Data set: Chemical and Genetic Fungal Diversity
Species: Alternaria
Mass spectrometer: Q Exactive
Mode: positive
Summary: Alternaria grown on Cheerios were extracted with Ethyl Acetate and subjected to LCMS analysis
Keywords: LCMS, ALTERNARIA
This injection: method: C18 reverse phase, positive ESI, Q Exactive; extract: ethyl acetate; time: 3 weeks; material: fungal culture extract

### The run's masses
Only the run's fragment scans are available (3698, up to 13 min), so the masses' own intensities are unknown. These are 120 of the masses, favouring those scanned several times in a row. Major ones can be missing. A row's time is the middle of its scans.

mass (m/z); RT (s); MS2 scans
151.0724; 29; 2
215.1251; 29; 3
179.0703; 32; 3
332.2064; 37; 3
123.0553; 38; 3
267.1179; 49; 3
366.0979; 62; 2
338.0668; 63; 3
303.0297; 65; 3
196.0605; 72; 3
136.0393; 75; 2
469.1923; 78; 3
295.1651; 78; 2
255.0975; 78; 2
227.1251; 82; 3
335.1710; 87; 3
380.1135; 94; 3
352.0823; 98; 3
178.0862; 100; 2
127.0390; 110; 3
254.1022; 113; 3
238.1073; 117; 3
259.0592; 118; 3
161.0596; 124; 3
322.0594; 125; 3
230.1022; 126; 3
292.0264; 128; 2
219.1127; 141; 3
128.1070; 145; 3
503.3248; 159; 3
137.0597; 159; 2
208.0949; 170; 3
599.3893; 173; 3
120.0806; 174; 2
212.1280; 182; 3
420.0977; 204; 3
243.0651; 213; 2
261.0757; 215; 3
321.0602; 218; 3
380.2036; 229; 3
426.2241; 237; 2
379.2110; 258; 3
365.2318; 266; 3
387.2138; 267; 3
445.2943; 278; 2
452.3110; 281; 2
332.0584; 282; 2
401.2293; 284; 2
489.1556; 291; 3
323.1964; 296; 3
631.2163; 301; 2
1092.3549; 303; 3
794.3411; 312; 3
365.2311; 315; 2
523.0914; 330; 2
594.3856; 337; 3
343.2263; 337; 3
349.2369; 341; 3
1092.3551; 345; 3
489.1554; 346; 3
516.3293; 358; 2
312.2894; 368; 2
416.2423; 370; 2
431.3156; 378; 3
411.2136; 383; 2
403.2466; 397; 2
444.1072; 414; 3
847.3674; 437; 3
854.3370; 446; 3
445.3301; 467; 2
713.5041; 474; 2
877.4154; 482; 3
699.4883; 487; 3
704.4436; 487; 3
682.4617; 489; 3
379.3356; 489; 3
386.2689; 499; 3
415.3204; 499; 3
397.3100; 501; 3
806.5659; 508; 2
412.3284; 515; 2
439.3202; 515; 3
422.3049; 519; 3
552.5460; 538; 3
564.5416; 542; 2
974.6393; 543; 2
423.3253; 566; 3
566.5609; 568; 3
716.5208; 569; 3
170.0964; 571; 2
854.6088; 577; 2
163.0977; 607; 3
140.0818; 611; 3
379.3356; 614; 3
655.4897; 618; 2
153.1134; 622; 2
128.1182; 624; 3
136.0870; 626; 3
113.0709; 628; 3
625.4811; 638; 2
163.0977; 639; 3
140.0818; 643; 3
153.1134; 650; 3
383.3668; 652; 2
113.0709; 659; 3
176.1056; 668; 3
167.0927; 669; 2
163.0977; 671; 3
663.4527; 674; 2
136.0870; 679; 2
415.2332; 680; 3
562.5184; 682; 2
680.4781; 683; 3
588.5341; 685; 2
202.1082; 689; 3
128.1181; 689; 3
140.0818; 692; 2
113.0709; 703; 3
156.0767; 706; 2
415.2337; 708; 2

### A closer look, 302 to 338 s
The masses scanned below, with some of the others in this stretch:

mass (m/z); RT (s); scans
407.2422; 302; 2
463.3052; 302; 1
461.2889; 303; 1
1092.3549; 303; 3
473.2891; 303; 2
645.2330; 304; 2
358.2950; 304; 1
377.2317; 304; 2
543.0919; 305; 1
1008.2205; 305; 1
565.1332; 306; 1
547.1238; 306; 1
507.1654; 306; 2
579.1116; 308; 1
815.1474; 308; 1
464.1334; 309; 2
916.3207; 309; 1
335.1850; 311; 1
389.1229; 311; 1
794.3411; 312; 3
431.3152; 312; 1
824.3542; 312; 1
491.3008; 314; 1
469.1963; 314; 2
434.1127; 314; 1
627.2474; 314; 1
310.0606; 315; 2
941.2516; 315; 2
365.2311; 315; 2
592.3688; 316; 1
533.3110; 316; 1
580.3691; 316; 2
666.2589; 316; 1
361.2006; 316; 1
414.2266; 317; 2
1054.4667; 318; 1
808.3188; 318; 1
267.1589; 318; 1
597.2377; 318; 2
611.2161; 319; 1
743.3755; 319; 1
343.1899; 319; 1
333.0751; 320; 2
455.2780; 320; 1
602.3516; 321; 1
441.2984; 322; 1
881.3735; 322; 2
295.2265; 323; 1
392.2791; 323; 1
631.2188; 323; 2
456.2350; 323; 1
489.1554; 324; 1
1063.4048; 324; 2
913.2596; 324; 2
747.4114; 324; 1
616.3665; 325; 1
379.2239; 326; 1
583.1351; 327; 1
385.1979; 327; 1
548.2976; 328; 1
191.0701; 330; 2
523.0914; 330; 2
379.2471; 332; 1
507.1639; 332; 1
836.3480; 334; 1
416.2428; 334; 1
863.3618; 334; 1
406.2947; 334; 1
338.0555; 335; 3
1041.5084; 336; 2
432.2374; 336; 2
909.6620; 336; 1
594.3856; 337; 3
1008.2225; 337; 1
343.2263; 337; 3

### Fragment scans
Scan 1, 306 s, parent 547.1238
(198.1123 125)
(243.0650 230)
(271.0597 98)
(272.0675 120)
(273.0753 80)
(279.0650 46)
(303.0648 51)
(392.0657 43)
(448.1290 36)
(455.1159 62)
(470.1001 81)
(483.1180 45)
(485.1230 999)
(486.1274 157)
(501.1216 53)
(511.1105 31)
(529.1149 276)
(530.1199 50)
Likely formula C29H22O11 ([M+H]+, ion C29H23O11+).
Assigned peaks:
  243.0650 C14H11O4+
  271.0597 C15H11O5+
  272.0675 C15H12O5+•
  273.0753 C15H13O5+
  279.0650 C17H11O4+
  303.0648 C19H11O4+
  485.1230 C28H21O8+ (CH2O3 lost)

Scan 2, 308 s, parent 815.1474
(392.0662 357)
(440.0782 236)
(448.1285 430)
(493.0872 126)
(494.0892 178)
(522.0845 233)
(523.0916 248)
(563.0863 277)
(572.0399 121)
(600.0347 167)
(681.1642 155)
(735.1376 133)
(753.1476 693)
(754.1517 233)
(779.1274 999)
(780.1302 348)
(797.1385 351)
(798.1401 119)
Neutral losses: H2O to 797.1385, 2 H2O to 779.1274.

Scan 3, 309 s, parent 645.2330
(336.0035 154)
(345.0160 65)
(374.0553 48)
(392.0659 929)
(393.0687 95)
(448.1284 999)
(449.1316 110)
Ion formula probably C33H39O13+. The selected precursor is its M+2 isotope peak.

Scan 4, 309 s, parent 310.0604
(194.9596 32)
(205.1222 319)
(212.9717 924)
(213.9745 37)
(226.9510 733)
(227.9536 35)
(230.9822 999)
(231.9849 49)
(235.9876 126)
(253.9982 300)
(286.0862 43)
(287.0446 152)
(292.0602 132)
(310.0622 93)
Likely inorganic or metal-containing ion.

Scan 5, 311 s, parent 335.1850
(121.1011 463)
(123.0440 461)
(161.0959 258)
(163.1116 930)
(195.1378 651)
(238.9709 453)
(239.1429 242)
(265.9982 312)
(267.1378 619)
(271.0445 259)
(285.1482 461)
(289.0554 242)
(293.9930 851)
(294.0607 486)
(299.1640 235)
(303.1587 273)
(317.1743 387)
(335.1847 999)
Likely formula C19H26O5 ([M+H]+, ion C19H27O5+).
Assigned peaks:
  121.1011 C9H13+
  123.0440 C7H7O2+
  161.0959 C11H13O+
  163.1116 C11H15O+
  195.1378 C12H19O2+
  239.1429 C17H19O+
  267.1378 C18H19O2+
  285.1482 C18H21O3+
  299.1640 C19H23O3+ (2 H2O lost)
  303.1587 C18H23O4+ (CH4O lost)
  317.1743 C19H25O4+ (H2O lost)
  335.1847 precursor
Structure candidates for C19H26O5 [M+H]+, most likely first:
  Methyl nortricycloalternarate, COC(=O)CCC(C)C1=CCC2(C)OC3=C(CC12)C(=O)CCC3O: 17%
  COC(=O)CCC(C)C1=CCC2(C)OC3=C(CC12)C(=O)C(O)CC3 (in silico): 3%
  something else: 80%

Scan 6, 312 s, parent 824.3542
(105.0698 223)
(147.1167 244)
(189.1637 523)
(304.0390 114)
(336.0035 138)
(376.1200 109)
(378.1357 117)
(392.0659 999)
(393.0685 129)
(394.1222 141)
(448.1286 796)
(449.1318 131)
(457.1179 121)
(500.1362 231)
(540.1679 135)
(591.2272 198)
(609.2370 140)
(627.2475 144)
Low-mass fragments fit 147.1167 C11H15+, 105.0698 C8H9+.

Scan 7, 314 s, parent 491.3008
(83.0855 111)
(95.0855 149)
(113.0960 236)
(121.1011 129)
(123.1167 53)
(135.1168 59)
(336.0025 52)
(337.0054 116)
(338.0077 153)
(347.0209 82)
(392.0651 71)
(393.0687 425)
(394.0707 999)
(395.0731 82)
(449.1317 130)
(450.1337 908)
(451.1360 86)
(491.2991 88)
Ion formula probably C28H43O7+. This scan alone may not settle the call. Some main peaks are unassigned, so the spectrum may be mixed.

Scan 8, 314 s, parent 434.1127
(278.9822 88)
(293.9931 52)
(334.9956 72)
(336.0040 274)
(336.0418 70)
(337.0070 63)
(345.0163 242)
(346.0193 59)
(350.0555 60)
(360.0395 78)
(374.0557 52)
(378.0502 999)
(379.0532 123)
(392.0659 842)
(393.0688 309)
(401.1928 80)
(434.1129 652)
Neutral losses: C3H6 to 392.0659, C4H8 to 378.0502.

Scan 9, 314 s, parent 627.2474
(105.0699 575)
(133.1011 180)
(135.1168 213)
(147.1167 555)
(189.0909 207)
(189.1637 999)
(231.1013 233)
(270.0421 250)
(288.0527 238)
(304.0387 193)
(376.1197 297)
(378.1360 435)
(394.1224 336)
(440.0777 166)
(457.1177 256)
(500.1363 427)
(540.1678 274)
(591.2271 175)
Neutral losses: 2 H2O to 591.2271. Low-mass fragments fit 147.1167 C11H15+, 135.1168 C10H15+, 133.1011 C10H13+, 105.0699 C8H9+. Ranked ion formulas (unconfirmed): C39H35N2O6+ 0.17.

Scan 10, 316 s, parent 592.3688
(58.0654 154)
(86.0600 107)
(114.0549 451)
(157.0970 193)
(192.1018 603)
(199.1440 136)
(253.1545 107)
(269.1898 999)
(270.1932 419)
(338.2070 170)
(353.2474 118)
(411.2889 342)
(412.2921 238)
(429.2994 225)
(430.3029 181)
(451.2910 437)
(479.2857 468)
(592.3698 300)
Likely Destruxin A4, C=CCC1OC(=O)CCNC(=O)C(C)N(C)C(=O)C(C(C)CC)N(C)C(=O)C(C(C)CC)NC(=O)C2CCCN2C1=O or a close isomer (C30H49N5O7, [M+H]+). Likely class: Peptidomimetics.
Assigned peaks:
  58.0654 C3H8N+
  86.0600 C4H8NO+
  114.0549 C5H8NO2+
  157.0970 C7H13N2O2+
  192.1018 C11H14NO2+
  199.1440 C10H19N2O2+
  253.1545 C13H21N2O3+
  269.1898 C19H25O+
  338.2070 C17H28N3O4+
  353.2474 C24H33O2+
  411.2889 C27H39O3+
  412.2921 C20H38N5O4+
  429.2994 C27H41O4+
  430.3029 C20H40N5O5+
  451.2910 C23H39N4O5+
  479.2857 C24H39N4O6+
  592.3698 precursor

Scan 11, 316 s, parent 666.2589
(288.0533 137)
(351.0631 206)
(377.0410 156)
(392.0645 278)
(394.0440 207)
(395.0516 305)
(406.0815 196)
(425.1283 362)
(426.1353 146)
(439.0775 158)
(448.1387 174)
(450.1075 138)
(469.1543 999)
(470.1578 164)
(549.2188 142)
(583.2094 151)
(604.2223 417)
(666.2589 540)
Unknown.

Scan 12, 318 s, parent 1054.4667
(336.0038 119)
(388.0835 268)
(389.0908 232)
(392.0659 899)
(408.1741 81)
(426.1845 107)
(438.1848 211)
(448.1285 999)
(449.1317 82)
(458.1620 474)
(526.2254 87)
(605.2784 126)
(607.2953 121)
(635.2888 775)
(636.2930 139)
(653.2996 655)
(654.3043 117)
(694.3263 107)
Ion formula probably C58H69N3NaO14+. Another ion of the same compound would help confirm this.
Assigned peaks:
  448.1285 C27H18N3O4+

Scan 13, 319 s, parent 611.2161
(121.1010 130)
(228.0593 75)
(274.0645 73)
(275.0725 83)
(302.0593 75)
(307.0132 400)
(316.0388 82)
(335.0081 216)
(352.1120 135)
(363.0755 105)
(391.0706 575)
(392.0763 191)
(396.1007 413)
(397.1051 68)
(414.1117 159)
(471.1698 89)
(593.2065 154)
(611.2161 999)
Neutral losses: H2O to 593.2065. Low-mass fragments fit 121.1010 C9H13+. Ranked ion formulas (unconfirmed): C30H35N4O8S+ 0.32.

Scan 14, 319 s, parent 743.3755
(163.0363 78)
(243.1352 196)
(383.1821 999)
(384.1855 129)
Ion formula probably C42H56NaO10+. Likely class: Naphthopyrans.
Assigned peaks:
  163.0363 C7H8NaO3+
  243.1352 C14H20NaO2+
  383.1821 C21H28NaO5+

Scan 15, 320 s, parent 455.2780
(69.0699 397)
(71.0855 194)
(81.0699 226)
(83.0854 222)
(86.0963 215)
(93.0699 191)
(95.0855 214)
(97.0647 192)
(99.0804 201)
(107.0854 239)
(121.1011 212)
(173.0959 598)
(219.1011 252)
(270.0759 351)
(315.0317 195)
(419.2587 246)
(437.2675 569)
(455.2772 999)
Neutral losses: H2O to 437.2675. Low-mass fragments fit 121.1011 C9H13+, 107.0854 C8H11+, 99.0804 C6H11O+, 97.0647 C6H9O+, 95.0855 C7H11+, 93.0699 C7H9+, 86.0963 C5H12N+, 83.0854 C6H11+, 81.0699 C6H9+, 71.0855 C5H11+, 69.0699 C5H9+. Commonly read as 86.0963 (leucine or isoleucine immonium), though other structures fit.

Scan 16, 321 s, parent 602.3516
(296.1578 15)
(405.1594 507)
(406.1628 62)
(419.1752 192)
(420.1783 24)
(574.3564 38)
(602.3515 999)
The ion is C29H49N5NaO7+.

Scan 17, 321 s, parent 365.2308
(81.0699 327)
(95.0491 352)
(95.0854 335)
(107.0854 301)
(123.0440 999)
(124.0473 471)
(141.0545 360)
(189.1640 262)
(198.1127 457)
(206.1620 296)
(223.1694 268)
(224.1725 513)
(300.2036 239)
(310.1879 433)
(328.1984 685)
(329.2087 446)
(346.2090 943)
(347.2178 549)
Likely formula C21H32O5 ([M+H]+, ion C21H33O5+).

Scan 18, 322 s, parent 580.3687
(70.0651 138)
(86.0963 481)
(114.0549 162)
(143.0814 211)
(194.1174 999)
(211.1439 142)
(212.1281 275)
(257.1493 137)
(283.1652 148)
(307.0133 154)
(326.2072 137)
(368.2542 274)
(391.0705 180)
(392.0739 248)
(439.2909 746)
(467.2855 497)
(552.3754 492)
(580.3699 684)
Likely destruxin B2, CC(C)CC1OC(=O)CCNC(=O)C(C)N(C)C(=O)C(C(C)C)N(C)C(=O)C(C(C)C)NC(=O)C2CCCN2C1=O or a close isomer (C29H49N5O7, [M+H]+). Likely class: Peptidomimetics.
Assigned peaks:
  70.0651 C4H8N+
  86.0963 C5H12N+
  114.0549 C5H8NO2+
  143.0814 C6H11N2O2+
  194.1174 C11H16NO2+
  211.1439 C11H19N2O2+
  212.1281 C11H18NO3+
  257.1493 C12H21N2O4+
  283.1652 C14H23N2O4+
  326.2072 C16H28N3O4+
  368.2542 C19H34N3O4+
  439.2909 C22H39N4O5+
  467.2855 C23H39N4O6+
  552.3754 C28H50N5O6+ (CO lost)
  580.3699 precursor

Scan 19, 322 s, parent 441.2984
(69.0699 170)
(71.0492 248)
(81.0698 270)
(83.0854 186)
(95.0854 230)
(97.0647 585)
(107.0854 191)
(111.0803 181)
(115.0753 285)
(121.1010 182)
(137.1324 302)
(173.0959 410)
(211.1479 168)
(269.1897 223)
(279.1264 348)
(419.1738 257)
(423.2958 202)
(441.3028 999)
Low-mass fragments fit 137.1324 C10H17+, 121.1010 C9H13+, 115.0753 C6H11O2+, 111.0803 C7H11O+, 107.0854 C8H11+, 97.0647 C6H9O+, 95.0854 C7H11+, 83.0854 C6H11+, 81.0698 C6H9+, 71.0492 C4H7O+, 69.0699 C5H9+.

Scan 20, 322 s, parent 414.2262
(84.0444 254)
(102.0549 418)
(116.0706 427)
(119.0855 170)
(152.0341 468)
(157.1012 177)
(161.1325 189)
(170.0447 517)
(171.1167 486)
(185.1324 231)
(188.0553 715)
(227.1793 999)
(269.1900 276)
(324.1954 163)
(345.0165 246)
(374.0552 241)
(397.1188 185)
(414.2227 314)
Likely formula C24H31NO5 ([M+H]+, ion C24H32NO5+).
Assigned peaks:
  84.0444 C4H6NO+
  102.0549 C4H8NO2+
  116.0706 C5H10NO2+
  119.0855 C9H11+
  152.0341 C7H6NO3+
  157.1012 C12H13+
  161.1325 C12H17+
  170.0447 C7H8NO4+
  171.1167 C13H15+
  185.1324 C14H17+
  188.0553 C7H10NO5+
  227.1793 C17H23+
  269.1900 C19H25O+
  324.1954 C21H26NO2+ (C3H6O3 lost)
  414.2227 precursor

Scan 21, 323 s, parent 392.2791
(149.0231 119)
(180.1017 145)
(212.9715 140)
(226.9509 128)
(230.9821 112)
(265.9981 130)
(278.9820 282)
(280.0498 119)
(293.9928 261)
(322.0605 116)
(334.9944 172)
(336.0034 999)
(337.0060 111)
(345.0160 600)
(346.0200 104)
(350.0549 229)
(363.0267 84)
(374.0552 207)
Ion formula probably C23H38NO4+. This scan alone may not settle the call.

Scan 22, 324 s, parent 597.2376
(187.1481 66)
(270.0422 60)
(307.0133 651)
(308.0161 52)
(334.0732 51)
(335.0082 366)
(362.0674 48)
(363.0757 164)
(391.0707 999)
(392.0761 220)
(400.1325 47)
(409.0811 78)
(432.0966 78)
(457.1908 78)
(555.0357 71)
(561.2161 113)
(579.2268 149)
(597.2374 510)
Neutral losses: H2O to 579.2268, 2 H2O to 561.2161.

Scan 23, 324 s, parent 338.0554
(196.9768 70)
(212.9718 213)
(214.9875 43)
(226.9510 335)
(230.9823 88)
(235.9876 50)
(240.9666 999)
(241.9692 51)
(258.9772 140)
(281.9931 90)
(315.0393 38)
Likely inorganic or metal-containing ion.

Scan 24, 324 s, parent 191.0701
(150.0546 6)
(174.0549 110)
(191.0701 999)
The ion is C11H11O3+. This scan alone may not settle the call.

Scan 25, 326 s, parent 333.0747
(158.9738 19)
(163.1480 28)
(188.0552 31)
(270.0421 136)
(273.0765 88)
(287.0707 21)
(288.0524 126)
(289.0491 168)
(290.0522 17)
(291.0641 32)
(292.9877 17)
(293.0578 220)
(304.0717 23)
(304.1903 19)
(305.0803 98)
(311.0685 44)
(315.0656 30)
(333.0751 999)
The ion is C20H13O5+. This scan alone may not settle the call.

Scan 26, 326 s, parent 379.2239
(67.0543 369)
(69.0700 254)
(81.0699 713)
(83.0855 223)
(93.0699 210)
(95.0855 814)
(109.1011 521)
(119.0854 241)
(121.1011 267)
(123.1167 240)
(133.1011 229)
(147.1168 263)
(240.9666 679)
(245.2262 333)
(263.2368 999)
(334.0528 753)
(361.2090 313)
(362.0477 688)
Low-mass fragments fit 147.1168 C11H15+, 133.1011 C10H13+, 123.1167 C9H15+, 121.1011 C9H13+, 119.0854 C9H11+, 109.1011 C8H13+, 95.0855 C7H11+, 93.0699 C7H9+, 83.0855 C6H11+, 81.0699 C6H9+, 69.0700 C5H9+, 67.0543 C5H7+.

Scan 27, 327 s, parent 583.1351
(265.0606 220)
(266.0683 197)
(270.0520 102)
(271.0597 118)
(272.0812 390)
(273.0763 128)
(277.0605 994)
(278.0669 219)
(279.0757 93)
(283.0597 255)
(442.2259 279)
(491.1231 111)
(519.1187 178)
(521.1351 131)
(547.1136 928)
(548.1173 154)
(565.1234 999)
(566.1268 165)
Neutral losses: 2 H2O to 547.1136, CH2O2 + H2O to 519.1187.

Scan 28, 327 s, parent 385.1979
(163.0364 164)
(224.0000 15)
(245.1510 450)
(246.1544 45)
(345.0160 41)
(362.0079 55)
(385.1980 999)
Likely formula C21H30O5 ([M+Na]+, ion C21H30NaO5+).
Assigned peaks:
  163.0364 C7H8NaO3+
  245.1510 C14H22NaO2+
  385.1980 precursor
Structure candidates for C21H30O5 [M+Na]+, most likely first:
  Talarolutin A, CC1CC(=O)C2=C(O1)OC1(C)CCC3C(C)(C)C(O)CC(=O)C3(C)C1C2: 6%
  CC1CC(=O)C2=C(O1)OC1(C)CCC3(O)C(C)(C)CCC(=O)C3(C)C1C2: 4%
  something else: 90%

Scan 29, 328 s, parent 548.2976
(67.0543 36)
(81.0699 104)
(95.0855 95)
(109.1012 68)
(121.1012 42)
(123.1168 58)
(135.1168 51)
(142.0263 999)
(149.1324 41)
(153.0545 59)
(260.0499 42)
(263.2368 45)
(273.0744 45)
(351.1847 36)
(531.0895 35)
Tentatively AKML D, CC1CCCC=CCCCCCCCCC(O)C(O)C2OC2C(OP(=O)(O)OCCN)CC=CC(=O)O1 (C26H46NO9P, [M+H]+).
Assigned peaks:
  81.0699 C6H9+
  95.0855 C7H11+
  109.1012 C8H13+
  121.1012 C9H13+
  123.1168 C9H15+
  135.1168 C10H15+
  142.0263 C2H9NO4P+
  149.1324 C11H17+
  153.0545 C8H9O3+
  263.2368 C18H31O+
Structure candidates for C26H46NO9P [M+H]+, most likely first:
  AKML D, CC1CCCC=CCCCCCCCCC(O)C(O)C2OC2C(OP(=O)(O)OCCN)CC=CC(=O)O1: 65%
  something else: 35%

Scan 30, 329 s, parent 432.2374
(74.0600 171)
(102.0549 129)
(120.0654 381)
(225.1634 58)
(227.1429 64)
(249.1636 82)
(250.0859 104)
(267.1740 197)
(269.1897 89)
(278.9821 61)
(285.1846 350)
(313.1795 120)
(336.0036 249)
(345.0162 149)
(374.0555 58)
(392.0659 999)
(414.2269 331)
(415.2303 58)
Likely formula C24H33NO6 ([M+H]+, ion C24H34NO6+).
Assigned peaks:
  74.0600 C3H8NO+
  102.0549 C4H8NO2+
  120.0654 C4H10NO3+
  225.1634 C17H21+
  227.1429 C16H19O+
  249.1636 C19H21+
  267.1740 C19H23O+
  269.1897 C19H25O+
  285.1846 C19H25O2+
  313.1795 C20H25O3+
  414.2269 C24H32NO5+ (H2O lost)

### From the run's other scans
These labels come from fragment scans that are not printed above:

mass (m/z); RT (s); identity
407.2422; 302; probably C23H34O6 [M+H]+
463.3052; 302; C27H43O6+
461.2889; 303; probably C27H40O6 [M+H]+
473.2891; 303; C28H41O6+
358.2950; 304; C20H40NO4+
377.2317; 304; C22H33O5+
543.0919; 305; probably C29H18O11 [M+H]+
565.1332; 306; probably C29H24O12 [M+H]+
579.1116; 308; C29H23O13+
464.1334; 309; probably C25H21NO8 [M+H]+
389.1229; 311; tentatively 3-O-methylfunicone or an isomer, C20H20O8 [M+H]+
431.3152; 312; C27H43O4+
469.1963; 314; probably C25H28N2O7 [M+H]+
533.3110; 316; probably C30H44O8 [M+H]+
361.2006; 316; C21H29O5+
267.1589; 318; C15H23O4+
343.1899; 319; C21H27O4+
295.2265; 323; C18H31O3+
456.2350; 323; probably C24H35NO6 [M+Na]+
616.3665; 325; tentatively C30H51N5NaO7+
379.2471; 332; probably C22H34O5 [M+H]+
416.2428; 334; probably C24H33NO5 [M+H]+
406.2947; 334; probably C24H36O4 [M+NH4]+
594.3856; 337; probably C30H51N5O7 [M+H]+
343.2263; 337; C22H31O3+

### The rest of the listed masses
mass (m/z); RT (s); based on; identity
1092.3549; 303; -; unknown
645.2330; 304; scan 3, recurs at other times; perhaps an isotope peak of C33H39O13+ (perhaps background, or a peak's tail)
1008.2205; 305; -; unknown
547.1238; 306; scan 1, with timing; probably [M+H-H2O]+ of the molecule that gives 565.1332 (C29H24O12)
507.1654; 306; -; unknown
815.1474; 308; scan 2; unknown
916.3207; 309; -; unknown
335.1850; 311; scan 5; probably C19H26O5 [M+H]+
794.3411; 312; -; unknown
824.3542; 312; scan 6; unknown
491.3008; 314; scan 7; tentatively C28H43O7+ (the spectrum may be mixed)
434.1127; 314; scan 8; unknown
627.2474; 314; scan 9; unknown
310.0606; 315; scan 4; probably an inorganic or metal-containing ion
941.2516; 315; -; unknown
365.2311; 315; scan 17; probably C21H32O5 [M+H]+
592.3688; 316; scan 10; likely Destruxin A4 or an isomer, C30H49N5O7 [M+H]+
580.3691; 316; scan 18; likely destruxin B2 or an isomer, C29H49N5O7 [M+H]+
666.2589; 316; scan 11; unknown
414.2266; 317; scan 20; probably C24H31NO5 [M+H]+
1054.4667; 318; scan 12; tentatively C58H69N3NaO14+
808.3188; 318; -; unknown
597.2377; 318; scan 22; unknown
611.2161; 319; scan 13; unknown
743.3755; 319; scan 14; tentatively C42H56NaO10+
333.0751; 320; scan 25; probably C20H13O5+
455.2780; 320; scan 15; unknown
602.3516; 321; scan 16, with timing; probably [M+Na]+ of the molecule that gives 580.3691 (likely destruxin B2 or an isomer)
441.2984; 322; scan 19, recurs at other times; unknown (perhaps background, or a peak's tail)
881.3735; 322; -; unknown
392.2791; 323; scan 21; tentatively C23H38NO4+
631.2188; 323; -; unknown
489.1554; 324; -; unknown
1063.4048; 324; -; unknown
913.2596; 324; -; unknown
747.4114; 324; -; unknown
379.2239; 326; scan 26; unknown
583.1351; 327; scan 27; unknown
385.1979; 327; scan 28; probably C21H30O5 [M+Na]+
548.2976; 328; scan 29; tentatively AKML D, C26H46NO9P [M+H]+
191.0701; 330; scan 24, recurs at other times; probably C11H11O3+ (perhaps background, or a peak's tail)
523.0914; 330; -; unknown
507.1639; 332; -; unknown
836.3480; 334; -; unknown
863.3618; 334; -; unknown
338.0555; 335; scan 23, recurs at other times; probably an inorganic or metal-containing ion (perhaps background, or a peak's tail)
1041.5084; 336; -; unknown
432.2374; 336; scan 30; probably C24H33NO6 [M+H]+
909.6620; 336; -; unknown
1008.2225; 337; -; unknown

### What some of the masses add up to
- At 306 s, 2 masses probably come from one molecule, C29H24O12: 565.1332 [M+H]+ and 547.1238 [M+H-H2O]+.
- At 316 s, 2 masses probably come from one molecule, likely destruxin B2 or an isomer (C29H49N5O7): 580.3691 [M+H]+ and 602.3516 [M+Na]+.